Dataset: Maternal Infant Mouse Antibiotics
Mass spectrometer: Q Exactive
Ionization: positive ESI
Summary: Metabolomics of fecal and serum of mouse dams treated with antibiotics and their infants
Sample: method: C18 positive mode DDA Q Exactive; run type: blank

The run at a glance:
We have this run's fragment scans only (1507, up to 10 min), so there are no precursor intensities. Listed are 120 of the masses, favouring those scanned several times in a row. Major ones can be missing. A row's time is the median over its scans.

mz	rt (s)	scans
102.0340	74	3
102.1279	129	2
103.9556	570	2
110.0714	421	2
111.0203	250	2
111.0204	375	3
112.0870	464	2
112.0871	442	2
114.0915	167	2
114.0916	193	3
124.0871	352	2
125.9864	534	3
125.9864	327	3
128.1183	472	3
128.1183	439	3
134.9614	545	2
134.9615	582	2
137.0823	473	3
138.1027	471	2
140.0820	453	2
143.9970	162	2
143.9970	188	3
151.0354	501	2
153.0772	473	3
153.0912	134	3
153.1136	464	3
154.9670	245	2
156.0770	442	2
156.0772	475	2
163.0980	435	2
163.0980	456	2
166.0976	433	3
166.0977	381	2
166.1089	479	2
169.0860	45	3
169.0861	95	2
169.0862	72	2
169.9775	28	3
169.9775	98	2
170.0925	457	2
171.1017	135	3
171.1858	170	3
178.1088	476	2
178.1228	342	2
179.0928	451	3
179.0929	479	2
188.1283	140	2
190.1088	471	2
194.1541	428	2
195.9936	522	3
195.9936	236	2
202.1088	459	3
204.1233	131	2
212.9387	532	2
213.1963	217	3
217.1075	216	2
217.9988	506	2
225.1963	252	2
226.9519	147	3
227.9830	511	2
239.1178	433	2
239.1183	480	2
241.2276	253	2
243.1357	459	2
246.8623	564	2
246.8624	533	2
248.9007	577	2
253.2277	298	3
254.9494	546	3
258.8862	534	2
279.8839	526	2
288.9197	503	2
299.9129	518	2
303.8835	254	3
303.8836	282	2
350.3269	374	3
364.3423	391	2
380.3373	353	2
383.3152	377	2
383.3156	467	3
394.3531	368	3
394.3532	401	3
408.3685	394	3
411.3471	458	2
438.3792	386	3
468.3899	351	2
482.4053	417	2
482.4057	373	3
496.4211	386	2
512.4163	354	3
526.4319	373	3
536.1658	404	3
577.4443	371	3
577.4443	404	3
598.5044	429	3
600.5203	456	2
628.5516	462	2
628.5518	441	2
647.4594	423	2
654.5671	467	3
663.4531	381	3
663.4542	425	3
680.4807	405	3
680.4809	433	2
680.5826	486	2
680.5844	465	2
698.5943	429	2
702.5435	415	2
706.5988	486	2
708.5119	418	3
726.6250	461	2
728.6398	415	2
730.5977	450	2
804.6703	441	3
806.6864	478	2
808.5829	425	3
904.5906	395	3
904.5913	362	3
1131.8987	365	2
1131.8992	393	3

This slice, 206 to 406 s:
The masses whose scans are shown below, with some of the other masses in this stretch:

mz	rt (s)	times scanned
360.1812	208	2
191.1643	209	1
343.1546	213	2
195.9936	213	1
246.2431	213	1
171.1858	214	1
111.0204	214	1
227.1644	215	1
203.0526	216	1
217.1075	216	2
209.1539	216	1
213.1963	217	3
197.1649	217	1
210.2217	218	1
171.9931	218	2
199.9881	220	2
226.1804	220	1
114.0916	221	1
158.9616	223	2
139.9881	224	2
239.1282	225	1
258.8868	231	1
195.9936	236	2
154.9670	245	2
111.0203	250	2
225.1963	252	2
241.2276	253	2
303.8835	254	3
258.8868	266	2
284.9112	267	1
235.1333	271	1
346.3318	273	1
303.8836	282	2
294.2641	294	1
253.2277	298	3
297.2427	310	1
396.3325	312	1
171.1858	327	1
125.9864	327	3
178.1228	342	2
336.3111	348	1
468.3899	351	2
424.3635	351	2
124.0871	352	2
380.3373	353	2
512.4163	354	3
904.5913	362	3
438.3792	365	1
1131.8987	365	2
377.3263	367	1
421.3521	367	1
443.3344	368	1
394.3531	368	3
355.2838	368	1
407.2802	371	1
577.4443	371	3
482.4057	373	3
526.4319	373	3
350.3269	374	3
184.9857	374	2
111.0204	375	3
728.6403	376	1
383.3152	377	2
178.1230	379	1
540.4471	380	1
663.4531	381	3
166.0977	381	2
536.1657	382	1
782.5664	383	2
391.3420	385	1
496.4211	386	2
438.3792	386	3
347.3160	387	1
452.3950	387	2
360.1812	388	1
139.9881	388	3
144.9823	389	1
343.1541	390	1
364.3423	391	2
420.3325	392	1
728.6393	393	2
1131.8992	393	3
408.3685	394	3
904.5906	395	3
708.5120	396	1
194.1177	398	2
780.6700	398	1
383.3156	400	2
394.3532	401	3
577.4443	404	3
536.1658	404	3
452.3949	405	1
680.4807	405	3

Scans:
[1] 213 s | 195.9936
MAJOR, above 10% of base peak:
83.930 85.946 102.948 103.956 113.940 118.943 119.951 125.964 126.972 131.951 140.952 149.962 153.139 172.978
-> Likely inorganic or metal-containing ion.

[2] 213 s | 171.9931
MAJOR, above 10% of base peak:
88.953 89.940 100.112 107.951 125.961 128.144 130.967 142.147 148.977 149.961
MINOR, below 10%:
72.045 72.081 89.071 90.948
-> Likely inorganic or metal-containing ion.

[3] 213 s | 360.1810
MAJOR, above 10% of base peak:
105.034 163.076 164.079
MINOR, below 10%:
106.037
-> Tentatively Di(propylene glycol) dibenzoate, CC(COCC(C)OC(=O)c1ccccc1)OC(=O)c1ccccc1 (C20H22O5, [M+NH4]+). Likely class: Benzene and substituted derivatives.
Candidates for C20H22O5 [M+NH4]+, with the chance of each:
  Di(propylene glycol) dibenzoate, CC(COCC(C)OC(=O)c1ccccc1)OC(=O)c1ccccc1 (0.63)
  2-(2-benzoyloxypropoxy)propyl benzoate, CC(COC(=O)c1ccccc1)OCC(C)OC(=O)c1ccccc1 (0.14)
  2-(1-benzoyloxypropan-2-yloxy)propyl benzoate, CC(COC(=O)c1ccccc1)OC(C)COC(=O)c1ccccc1 (0.06)
  3-(3-benzoyloxypropoxy)propyl benzoate, O=C(OCCCOCCCOC(=O)c1ccccc1)c1ccccc1 (0.04)
  other (0.13)
Assigned peaks:
  105.034: C7H5O+
  163.076: C10H11O2+ loss of C10H15NO3

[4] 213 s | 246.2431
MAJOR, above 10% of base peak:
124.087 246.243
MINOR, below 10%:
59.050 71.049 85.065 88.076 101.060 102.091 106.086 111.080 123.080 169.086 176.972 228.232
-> Tentative composition C14H32NO2+. This scan alone may not settle the call.
Candidates for C14H28O2 [M+NH4]+, with the chance of each:
  Myristic acid, CCCCCCCCCCCCCC(=O)O (0.26)
  other (0.74)
Assigned peaks:
  59.050: C3H7O+ loss of C11H25NO
  71.049: C4H7O+
  85.065: C5H9O+
  88.076: C4H10NO+ loss of C10H22O
  101.060: C5H9O2+
  102.091: C5H12NO+ loss of C9H20O
  106.086: C4H12NO2+ loss of C10H20
  111.080: C7H11O+
  228.232: C14H30NO+ loss of H2O
  246.243: C14H32NO2+ (precursor)

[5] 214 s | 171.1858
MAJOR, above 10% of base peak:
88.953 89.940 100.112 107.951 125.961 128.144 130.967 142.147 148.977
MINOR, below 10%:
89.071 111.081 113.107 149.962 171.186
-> Ion C10H23N2+, likely [M+H]+ of C10H22N2; structure open. Much of the strong signal is not assigned to this ion.

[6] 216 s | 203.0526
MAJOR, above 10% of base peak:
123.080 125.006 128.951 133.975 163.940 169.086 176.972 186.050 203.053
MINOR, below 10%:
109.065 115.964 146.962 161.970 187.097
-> [M+H]+ of C12H10OS, probably Diphenylsulfoxide, [O-][S+](c1ccccc1)c1ccccc1.

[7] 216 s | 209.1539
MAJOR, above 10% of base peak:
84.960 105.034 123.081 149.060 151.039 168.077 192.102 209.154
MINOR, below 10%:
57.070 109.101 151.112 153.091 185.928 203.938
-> The ion is C13H21O2+. This scan alone may not settle the call.

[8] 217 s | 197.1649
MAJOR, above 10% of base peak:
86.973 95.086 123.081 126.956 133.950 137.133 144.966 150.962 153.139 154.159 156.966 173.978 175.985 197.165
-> Tentative composition C11H21N2O+. Much of the strong signal is not assigned to this ion.

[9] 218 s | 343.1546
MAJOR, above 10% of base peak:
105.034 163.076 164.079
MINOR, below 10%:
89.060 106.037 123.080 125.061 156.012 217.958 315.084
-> Likely Di(propylene glycol) dibenzoate, CC(COCC(C)OC(=O)c1ccccc1)OC(=O)c1ccccc1 or a close isomer (C20H22O5, [M+H]+). This scan alone may not settle the call.
Candidates for C20H22O5 [M+H]+, with the chance of each:
  Di(propylene glycol) dibenzoate, CC(COCC(C)OC(=O)c1ccccc1)OC(=O)c1ccccc1 (0.48)
  2-(2-benzoyloxypropoxy)propyl benzoate, CC(COC(=O)c1ccccc1)OCC(C)OC(=O)c1ccccc1 (0.18)
  3-(3-benzoyloxypropoxy)propyl benzoate, O=C(OCCCOCCCOC(=O)c1ccccc1)c1ccccc1 (0.11)
  2-(1-benzoyloxypropan-2-yloxy)propyl benzoate, CC(COC(=O)c1ccccc1)OC(C)COC(=O)c1ccccc1 (0.04)
  1-(1-benzoyloxypropoxy)propyl benzoate, CCC(OC(=O)c1ccccc1)OC(CC)OC(=O)c1ccccc1 (0.04)
  other (0.15)
Assigned peaks:
  105.034: C7H5O+
  163.076: C10H11O2+ loss of C10H12O3

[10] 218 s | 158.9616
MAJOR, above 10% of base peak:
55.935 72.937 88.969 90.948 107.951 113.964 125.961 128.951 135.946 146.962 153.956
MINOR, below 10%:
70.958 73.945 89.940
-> Likely salt cluster ion.

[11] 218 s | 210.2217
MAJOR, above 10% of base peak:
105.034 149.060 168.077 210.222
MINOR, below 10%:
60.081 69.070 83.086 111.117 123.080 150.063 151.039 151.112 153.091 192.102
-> Tentative composition C14H28N+. Another ion of the same compound would help confirm this. Much of the strong signal is not assigned to this ion.

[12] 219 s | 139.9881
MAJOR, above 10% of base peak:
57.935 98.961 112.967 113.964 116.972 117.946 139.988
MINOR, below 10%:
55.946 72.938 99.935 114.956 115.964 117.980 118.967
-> Likely inorganic or metal-containing ion.

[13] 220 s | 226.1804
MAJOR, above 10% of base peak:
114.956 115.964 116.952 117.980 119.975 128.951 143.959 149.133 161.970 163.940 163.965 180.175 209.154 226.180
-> The ion is C13H24NO2+. This scan alone may not settle the call. Much of the strong signal is not assigned to this ion.

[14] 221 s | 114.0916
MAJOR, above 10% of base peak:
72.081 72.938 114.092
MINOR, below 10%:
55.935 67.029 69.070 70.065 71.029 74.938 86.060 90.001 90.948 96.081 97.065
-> Ion C6H12NO+, likely [M+H]+ of C6H11NO; structure open.
Candidates for C6H11NO [M+H]+, with the chance of each:
  3-iminohexan-2-one, CCCC(=N)C(C)=O (0.08)
  2-Acetylpyrrolidine, CC(=O)C1CCCN1 (0.05)
  5-iminohexan-2-one, CC(=N)CCC(C)=O (0.03)
  other (0.84)
Assigned peaks:
  69.070: C5H9+ loss of CH3NO
  70.065: C4H8N+ loss of C2H4O
  72.081: C4H10N+ loss of C2H2O
  86.060: C4H8NO+ loss of C2H4
  96.081: C6H10N+ loss of H2O
  97.065: C6H9O+ loss of NH3
  114.092: C6H12NO+ (precursor)

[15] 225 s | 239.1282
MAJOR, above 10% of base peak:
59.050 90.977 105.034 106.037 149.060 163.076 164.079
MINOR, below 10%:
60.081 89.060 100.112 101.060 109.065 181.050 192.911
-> Tentative composition C13H19O4+.
Assigned peaks:
  59.050: C3H7O+ loss of C10H12O3
  89.060: C4H9O2+ loss of C9H10O2
  101.060: C5H9O2+ loss of C8H10O2
  105.034: C7H5O+ loss of C6H14O3
  109.065: C7H9O+ loss of C6H10O3
  149.060: C9H9O2+ loss of C4H10O2
  163.076: C10H11O2+ loss of C3H8O2
  181.050: C9H9O4+ loss of C4H10

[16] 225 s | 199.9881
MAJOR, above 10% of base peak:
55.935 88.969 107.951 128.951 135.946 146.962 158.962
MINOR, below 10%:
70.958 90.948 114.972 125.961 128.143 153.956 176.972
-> Likely inorganic or metal-containing ion.

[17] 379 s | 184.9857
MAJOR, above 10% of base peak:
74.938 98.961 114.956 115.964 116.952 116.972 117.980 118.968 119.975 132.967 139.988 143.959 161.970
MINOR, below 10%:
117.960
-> Likely inorganic or metal-containing ion.

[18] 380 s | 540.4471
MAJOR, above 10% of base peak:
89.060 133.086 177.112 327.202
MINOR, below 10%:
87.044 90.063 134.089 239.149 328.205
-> Tentatively CCCCCCCCCCCCCCOCCOCCOCCOCCOCCOCCOCCO or a related isomer (C28H58O8, [M+NH4]+). Likely class: Organooxygen compounds.
Assigned peaks:
  327.202: C14H31O8+

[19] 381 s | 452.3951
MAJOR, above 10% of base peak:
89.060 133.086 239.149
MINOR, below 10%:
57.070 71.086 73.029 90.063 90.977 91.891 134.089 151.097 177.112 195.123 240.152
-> Likely CCCCCCCCCCCCCCOCCOCCOCCOCCOCCO or a close isomer (C24H50O6, [M+NH4]+).
Assigned peaks:
  239.149: C10H23O6+

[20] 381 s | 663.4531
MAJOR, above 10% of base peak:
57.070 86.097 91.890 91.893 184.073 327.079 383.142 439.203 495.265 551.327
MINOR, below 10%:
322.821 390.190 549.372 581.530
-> Low-mass fragments fit 86.097 C5H12N+, 57.070 C4H9+.

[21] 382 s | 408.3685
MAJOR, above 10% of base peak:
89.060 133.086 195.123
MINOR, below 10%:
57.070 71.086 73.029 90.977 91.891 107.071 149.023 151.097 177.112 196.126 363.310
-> Tentatively 2-[2-[2-(2-tetradecoxyethoxy)ethoxy]ethoxy]ethanol, CCCCCCCCCCCCCCOCCOCCOCCOCCO or a related isomer (C22H46O5, [M+NH4]+).
Assigned peaks:
  57.070: C4H9+
  71.086: C5H11+
  73.029: C3H5O2+
  107.071: C4H11O3+
  151.097: C6H15O4+
  195.123: C8H19O5+

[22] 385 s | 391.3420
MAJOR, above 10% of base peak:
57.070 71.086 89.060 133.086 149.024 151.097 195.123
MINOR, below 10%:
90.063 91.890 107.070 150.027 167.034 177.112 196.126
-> Tentatively 2-[2-[2-(2-tetradecoxyethoxy)ethoxy]ethoxy]ethanol, CCCCCCCCCCCCCCOCCOCCOCCOCCO or a related isomer (C22H46O5, [M+H]+).
Assigned peaks:
  57.070: C4H9+
  71.086: C5H11+
  107.070: C4H11O3+
  151.097: C6H15O4+
  195.123: C8H19O5+ loss of C14H28

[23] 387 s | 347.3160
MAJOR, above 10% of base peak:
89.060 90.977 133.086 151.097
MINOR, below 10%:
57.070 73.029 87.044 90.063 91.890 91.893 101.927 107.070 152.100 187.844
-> Likely 2-[2-(2-tetradecoxyethoxy)ethoxy]ethanol, CCCCCCCCCCCCCCOCCOCCOCCO or a close isomer (C20H42O4, [M+H]+).
Assigned peaks:
  107.070: C4H11O3+
  151.097: C6H15O4+ loss of C14H28

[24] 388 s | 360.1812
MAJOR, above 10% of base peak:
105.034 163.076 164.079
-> Tentatively Di(propylene glycol) dibenzoate, CC(COCC(C)OC(=O)c1ccccc1)OC(=O)c1ccccc1 (C20H22O5, [M+NH4]+).
Candidates for C20H22O5 [M+NH4]+, with the chance of each:
  Di(propylene glycol) dibenzoate, CC(COCC(C)OC(=O)c1ccccc1)OC(=O)c1ccccc1 (0.63)
  2-(2-benzoyloxypropoxy)propyl benzoate, CC(COC(=O)c1ccccc1)OCC(C)OC(=O)c1ccccc1 (0.14)
  2-(1-benzoyloxypropan-2-yloxy)propyl benzoate, CC(COC(=O)c1ccccc1)OC(C)COC(=O)c1ccccc1 (0.06)
  3-(3-benzoyloxypropoxy)propyl benzoate, O=C(OCCCOCCCOC(=O)c1ccccc1)c1ccccc1 (0.04)
  other (0.13)
Assigned peaks:
  105.034: C7H5O+
  163.076: C10H11O2+ loss of C10H15NO3

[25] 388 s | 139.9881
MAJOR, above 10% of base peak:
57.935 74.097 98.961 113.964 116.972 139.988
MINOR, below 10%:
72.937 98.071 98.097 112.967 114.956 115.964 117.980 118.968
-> Likely inorganic or metal-containing ion.

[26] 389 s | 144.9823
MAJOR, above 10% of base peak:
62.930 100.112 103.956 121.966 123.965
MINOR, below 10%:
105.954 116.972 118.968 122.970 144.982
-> Likely inorganic or metal-containing ion.

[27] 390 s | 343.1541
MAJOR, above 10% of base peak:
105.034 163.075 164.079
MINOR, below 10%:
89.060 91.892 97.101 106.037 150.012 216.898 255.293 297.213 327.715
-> Tentatively Di(propylene glycol) dibenzoate, CC(COCC(C)OC(=O)c1ccccc1)OC(=O)c1ccccc1 (C20H22O5, [M+H]+). Likely class: Benzene and substituted derivatives.
Candidates for C20H22O5 [M+H]+, with the chance of each:
  Di(propylene glycol) dibenzoate, CC(COCC(C)OC(=O)c1ccccc1)OC(=O)c1ccccc1 (0.60)
  2-(2-benzoyloxypropoxy)propyl benzoate, CC(COC(=O)c1ccccc1)OCC(C)OC(=O)c1ccccc1 (0.11)
  3-(3-benzoyloxypropoxy)propyl benzoate, O=C(OCCCOCCCOC(=O)c1ccccc1)c1ccccc1 (0.10)
  2-(1-benzoyloxypropan-2-yloxy)propyl benzoate, CC(COC(=O)c1ccccc1)OC(C)COC(=O)c1ccccc1 (0.09)
  other (0.10)
Assigned peaks:
  105.034: C7H5O+
  163.075: C10H11O2+ loss of C10H12O3

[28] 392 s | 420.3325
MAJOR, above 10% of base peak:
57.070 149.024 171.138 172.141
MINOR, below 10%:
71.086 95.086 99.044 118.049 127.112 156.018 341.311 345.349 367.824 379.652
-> [M+NH4]+ of C22H42O6, probably Triethylene glycol bis(2-ethylhexanoate), CCCCC(CC)C(=O)OCCOCCOCCOC(=O)C(CC)CCCC.
Candidates for C22H42O6 [M+NH4]+, with the chance of each:
  Triethylene glycol bis(2-ethylhexanoate), CCCCC(CC)C(=O)OCCOCCOCCOC(=O)C(CC)CCCC (0.83)
  other (0.17)
Assigned peaks:
  57.070: C4H9+ (piece *CCCC)
  127.112: C8H15O+ (piece *C(=O)C(CC)CCCC)
  171.138: C10H19O2+ (piece *CCOC(=O)C(CC)CCCC)

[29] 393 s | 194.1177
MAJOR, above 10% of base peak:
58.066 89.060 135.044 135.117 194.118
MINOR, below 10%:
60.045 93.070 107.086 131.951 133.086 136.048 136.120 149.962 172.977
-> Tentative composition C11H16NO2+.
Assigned peaks:
  58.066: C3H8N+ loss of C8H8O2
  60.045: C2H6NO+ loss of C9H10O
  93.070: C7H9+ loss of C4H7NO2
  107.086: C8H11+ loss of C3H5NO2
  135.044: C8H7O2+ loss of C3H9N
  135.117: C10H15+ loss of CHNO2
  194.118: C11H16NO2+ (precursor)

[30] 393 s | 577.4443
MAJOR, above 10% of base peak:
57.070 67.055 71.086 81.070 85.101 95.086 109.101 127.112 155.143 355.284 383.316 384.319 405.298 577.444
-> Tentative composition C33H62NaO6+.
Assigned peaks:
  57.070: C4H9+
  67.055: C5H7+
  71.086: C5H11+
  81.070: C6H9+
  85.101: C6H13+
  95.086: C7H11+
  109.101: C8H13+
  127.112: C8H15O+
  155.143: C10H19O+
  355.284: C21H39O4+
  383.316: C23H43O4+ loss of C10H19NaO2
  405.298: C23H42NaO4+ loss of C10H20O2
  577.444: C33H62NaO6+ (precursor)

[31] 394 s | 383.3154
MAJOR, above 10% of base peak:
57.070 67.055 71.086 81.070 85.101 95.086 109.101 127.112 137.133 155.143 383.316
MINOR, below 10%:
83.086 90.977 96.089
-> Ion C23H43O4+, likely [M+H-H2O]+ of C23H44O5; structure open.
Assigned peaks:
  57.070: C4H9+
  67.055: C5H7+
  71.086: C5H11+
  81.070: C6H9+
  83.086: C6H11+
  85.101: C6H13+
  95.086: C7H11+
  109.101: C8H13+
  127.112: C8H15O+
  137.133: C10H17+
  155.143: C10H19O+
  383.316: C23H43O4+ (precursor)

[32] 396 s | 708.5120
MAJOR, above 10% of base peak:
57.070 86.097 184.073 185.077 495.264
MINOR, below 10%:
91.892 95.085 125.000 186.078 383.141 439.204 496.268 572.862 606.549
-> Low-mass fragments fit 95.085 C7H11+, 86.097 C5H12N+, 57.070 C4H9+.

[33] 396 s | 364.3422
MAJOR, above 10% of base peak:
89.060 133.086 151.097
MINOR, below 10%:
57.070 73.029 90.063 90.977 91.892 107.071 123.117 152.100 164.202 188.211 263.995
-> Appears at about the same time as scan 23, and together they fit one molecule, C20H42O4, as [M+H]+ there and [M+NH4]+ here. Tentatively 2-[2-(2-tetradecoxyethoxy)ethoxy]ethanol, CCCCCCCCCCCCCCOCCOCCOCCO or a related isomer (C20H42O4, [M+NH4]+).
Assigned peaks:
  57.070: C4H9+
  73.029: C3H5O2+
  107.071: C4H11O3+
  123.117: C9H15+
  151.097: C6H15O4+

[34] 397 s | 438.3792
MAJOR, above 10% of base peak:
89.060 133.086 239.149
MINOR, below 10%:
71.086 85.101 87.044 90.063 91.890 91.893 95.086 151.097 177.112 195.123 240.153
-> Ion C23H52NO6+, likely [M+NH4]+ of C23H48O6; structure open.
Candidates for C23H48O6 [M+NH4]+, with the chance of each:
  2-[2-[2-[2-(2-tridecoxyethoxy)ethoxy]ethoxy]ethoxy]ethanol, CCCCCCCCCCCCCOCCOCCOCCOCCOCCO (0.13)
  CCCCCCCCCCCC(C)OCCOCCOCCOCCOCCO (in silico) (0.08)
  CCCCCCCC(CCCCC)OCCOCCOCCOCCOCCO (0.03)
  other (0.76)
Assigned peaks:
  71.086: C5H11+
  87.044: C4H7O2+
  95.086: C7H11+
  151.097: C6H15O4+
  195.123: C8H19O5+
  239.149: C10H23O6+ loss of C13H29N

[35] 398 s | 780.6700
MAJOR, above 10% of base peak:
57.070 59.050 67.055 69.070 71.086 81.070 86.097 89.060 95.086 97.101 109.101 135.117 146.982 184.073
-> Low-mass fragments fit 135.117 C10H15+, 109.101 C8H13+, 97.101 C7H13+, 95.086 C7H11+, 89.060 C4H9O2+, 86.097 C5H12N+, 81.070 C6H9+, 71.086 C5H11+, 69.070 C5H9+, 67.055 C5H7+, 59.050 C3H7O+, 57.070 C4H9+. Possible markers: 89.060 (polyethylene glycol unit).

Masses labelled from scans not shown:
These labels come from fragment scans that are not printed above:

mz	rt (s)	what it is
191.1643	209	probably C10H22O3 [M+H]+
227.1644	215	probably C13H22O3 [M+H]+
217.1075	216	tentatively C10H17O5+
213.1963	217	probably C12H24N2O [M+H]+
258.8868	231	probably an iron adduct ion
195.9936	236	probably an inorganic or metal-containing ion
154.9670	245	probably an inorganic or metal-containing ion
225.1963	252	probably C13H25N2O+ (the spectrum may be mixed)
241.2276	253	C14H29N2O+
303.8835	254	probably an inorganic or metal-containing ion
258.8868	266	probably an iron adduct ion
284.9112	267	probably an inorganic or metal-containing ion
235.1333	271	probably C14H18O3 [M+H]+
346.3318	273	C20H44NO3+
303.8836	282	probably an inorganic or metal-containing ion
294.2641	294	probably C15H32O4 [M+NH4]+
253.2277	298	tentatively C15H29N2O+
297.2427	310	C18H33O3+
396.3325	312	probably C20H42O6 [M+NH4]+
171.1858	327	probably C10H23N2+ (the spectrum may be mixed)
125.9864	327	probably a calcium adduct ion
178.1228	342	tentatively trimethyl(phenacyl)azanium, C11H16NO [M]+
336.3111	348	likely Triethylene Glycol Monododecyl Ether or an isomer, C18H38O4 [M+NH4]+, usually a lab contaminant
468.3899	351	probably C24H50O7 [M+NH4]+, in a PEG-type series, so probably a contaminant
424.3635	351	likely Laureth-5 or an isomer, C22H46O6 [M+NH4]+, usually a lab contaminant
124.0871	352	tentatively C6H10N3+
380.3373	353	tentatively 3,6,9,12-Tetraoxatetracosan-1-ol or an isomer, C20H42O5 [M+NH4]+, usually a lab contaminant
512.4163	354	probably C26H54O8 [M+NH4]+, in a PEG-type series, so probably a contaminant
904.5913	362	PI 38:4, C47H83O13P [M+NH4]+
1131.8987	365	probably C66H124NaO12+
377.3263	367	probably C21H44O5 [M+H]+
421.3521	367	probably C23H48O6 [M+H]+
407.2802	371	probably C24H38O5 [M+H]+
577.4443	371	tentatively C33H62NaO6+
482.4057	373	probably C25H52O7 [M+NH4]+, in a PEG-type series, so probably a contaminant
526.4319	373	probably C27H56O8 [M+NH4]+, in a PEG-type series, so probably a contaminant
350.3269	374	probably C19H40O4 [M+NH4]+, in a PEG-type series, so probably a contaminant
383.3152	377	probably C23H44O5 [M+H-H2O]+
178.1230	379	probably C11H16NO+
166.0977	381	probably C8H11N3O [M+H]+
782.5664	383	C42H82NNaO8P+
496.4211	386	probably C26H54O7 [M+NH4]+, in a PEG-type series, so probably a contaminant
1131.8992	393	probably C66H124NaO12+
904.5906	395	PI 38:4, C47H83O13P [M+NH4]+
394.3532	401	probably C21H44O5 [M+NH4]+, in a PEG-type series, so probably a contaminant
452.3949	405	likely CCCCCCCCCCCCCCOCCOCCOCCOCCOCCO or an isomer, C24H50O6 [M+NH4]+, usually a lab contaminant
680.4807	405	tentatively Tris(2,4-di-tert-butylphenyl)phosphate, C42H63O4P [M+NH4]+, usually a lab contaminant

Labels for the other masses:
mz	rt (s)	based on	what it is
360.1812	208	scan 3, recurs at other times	tentatively Di(propylene glycol) dibenzoate, C20H22O5 [M+NH4]+, usually a lab contaminant (perhaps background, or a peak's tail)
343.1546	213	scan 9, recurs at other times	likely Di(propylene glycol) dibenzoate or an isomer, C20H22O5 [M+H]+, usually a lab contaminant (perhaps background, or a peak's tail)
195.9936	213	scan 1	probably an inorganic or metal-containing ion
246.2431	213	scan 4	tentatively C14H32NO2+
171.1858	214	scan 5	probably C10H22N2 [M+H]+ (the spectrum may be mixed)
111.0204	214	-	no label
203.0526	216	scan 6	likely Diphenylsulfoxide, C12H10OS [M+H]+, usually a lab contaminant
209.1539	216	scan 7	probably C13H21O2+
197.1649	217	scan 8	tentatively C11H21N2O+ (the spectrum may be mixed)
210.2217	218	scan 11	tentatively C14H28N+ (the spectrum may be mixed)
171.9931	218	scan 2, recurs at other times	probably an inorganic or metal-containing ion (perhaps background, or a peak's tail)
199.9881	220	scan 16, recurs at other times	probably an inorganic or metal-containing ion (perhaps background, or a peak's tail)
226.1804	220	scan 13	probably C13H24NO2+ (the spectrum may be mixed)
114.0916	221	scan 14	probably C6H11NO [M+H]+
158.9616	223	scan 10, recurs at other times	probably a salt cluster ion (perhaps background, or a peak's tail)
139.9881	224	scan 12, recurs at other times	probably an inorganic or metal-containing ion (perhaps background, or a peak's tail)
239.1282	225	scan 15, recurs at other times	tentatively C13H19O4+ (perhaps background, or a peak's tail)
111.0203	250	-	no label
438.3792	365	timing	probably [M+NH4]+ of the molecule that gives 421.3521 (C23H48O6)
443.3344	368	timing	probably [M+Na]+ of the molecule that gives 421.3521 (C23H48O6)
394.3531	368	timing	probably [M+NH4]+ of the molecule that gives 377.3263 (C21H44O5)
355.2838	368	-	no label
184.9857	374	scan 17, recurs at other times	probably an inorganic or metal-containing ion (perhaps background, or a peak's tail)
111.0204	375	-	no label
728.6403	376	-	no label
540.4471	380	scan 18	tentatively CCCCCCCCCCCCCCOCCOCCOCCOCCOCCOCCOCCO or an isomer, C28H58O8 [M+NH4]+, usually a lab contaminant
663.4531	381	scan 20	no label
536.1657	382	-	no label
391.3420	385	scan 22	tentatively 2-[2-[2-(2-tetradecoxyethoxy)ethoxy]ethoxy]ethanol or an isomer, C22H46O5 [M+H]+, usually a lab contaminant
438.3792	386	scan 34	probably C23H48O6 [M+NH4]+, in a PEG-type series, so probably a contaminant
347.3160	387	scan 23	likely 2-[2-(2-tetradecoxyethoxy)ethoxy]ethanol or an isomer, C20H42O4 [M+H]+, usually a lab contaminant
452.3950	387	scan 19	likely CCCCCCCCCCCCCCOCCOCCOCCOCCOCCO or an isomer, C24H50O6 [M+NH4]+, usually a lab contaminant
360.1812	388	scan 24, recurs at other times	tentatively Di(propylene glycol) dibenzoate, C20H22O5 [M+NH4]+, usually a lab contaminant (perhaps background, or a peak's tail)
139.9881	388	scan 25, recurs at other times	probably an inorganic or metal-containing ion (perhaps background, or a peak's tail)
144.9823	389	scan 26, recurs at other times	probably an inorganic or metal-containing ion (perhaps background, or a peak's tail)
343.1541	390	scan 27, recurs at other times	tentatively Di(propylene glycol) dibenzoate, C20H22O5 [M+H]+, usually a lab contaminant (perhaps background, or a peak's tail)
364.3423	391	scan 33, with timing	probably [M+NH4]+ of the molecule that gives 347.3160 (likely 2-[2-(2-tetradecoxyethoxy)ethoxy]ethanol or an isomer), usually a lab contaminant
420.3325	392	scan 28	likely Triethylene glycol bis(2-ethylhexanoate), C22H42O6 [M+NH4]+, usually a lab contaminant
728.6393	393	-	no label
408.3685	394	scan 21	tentatively 2-[2-[2-(2-tetradecoxyethoxy)ethoxy]ethoxy]ethanol or an isomer, C22H46O5 [M+NH4]+, usually a lab contaminant
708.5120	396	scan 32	no label
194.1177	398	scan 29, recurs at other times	tentatively C11H16NO2+ (perhaps background, or a peak's tail)
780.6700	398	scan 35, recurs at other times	no label (perhaps background, or a peak's tail)
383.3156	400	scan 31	probably C23H44O5 [M+H-H2O]+
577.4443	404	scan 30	tentatively C33H62NaO6+
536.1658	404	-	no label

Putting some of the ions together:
- At 367 s, 2 masses probably come from one molecule, C21H44O5: 377.3263 [M+H]+ and 394.3531 [M+NH4]+.
- At 367 s, 3 masses probably come from one molecule, C23H48O6: 421.3521 [M+H]+, 443.3344 [M+Na]+ and 438.3792 [M+NH4]+.
- At 387 s, 2 masses probably come from one molecule, likely 2-[2-(2-tetradecoxyethoxy)ethoxy]ethanol or an isomer (C20H42O4), usually a lab contaminant: 347.3160 [M+H]+ and 364.3423 [M+NH4]+.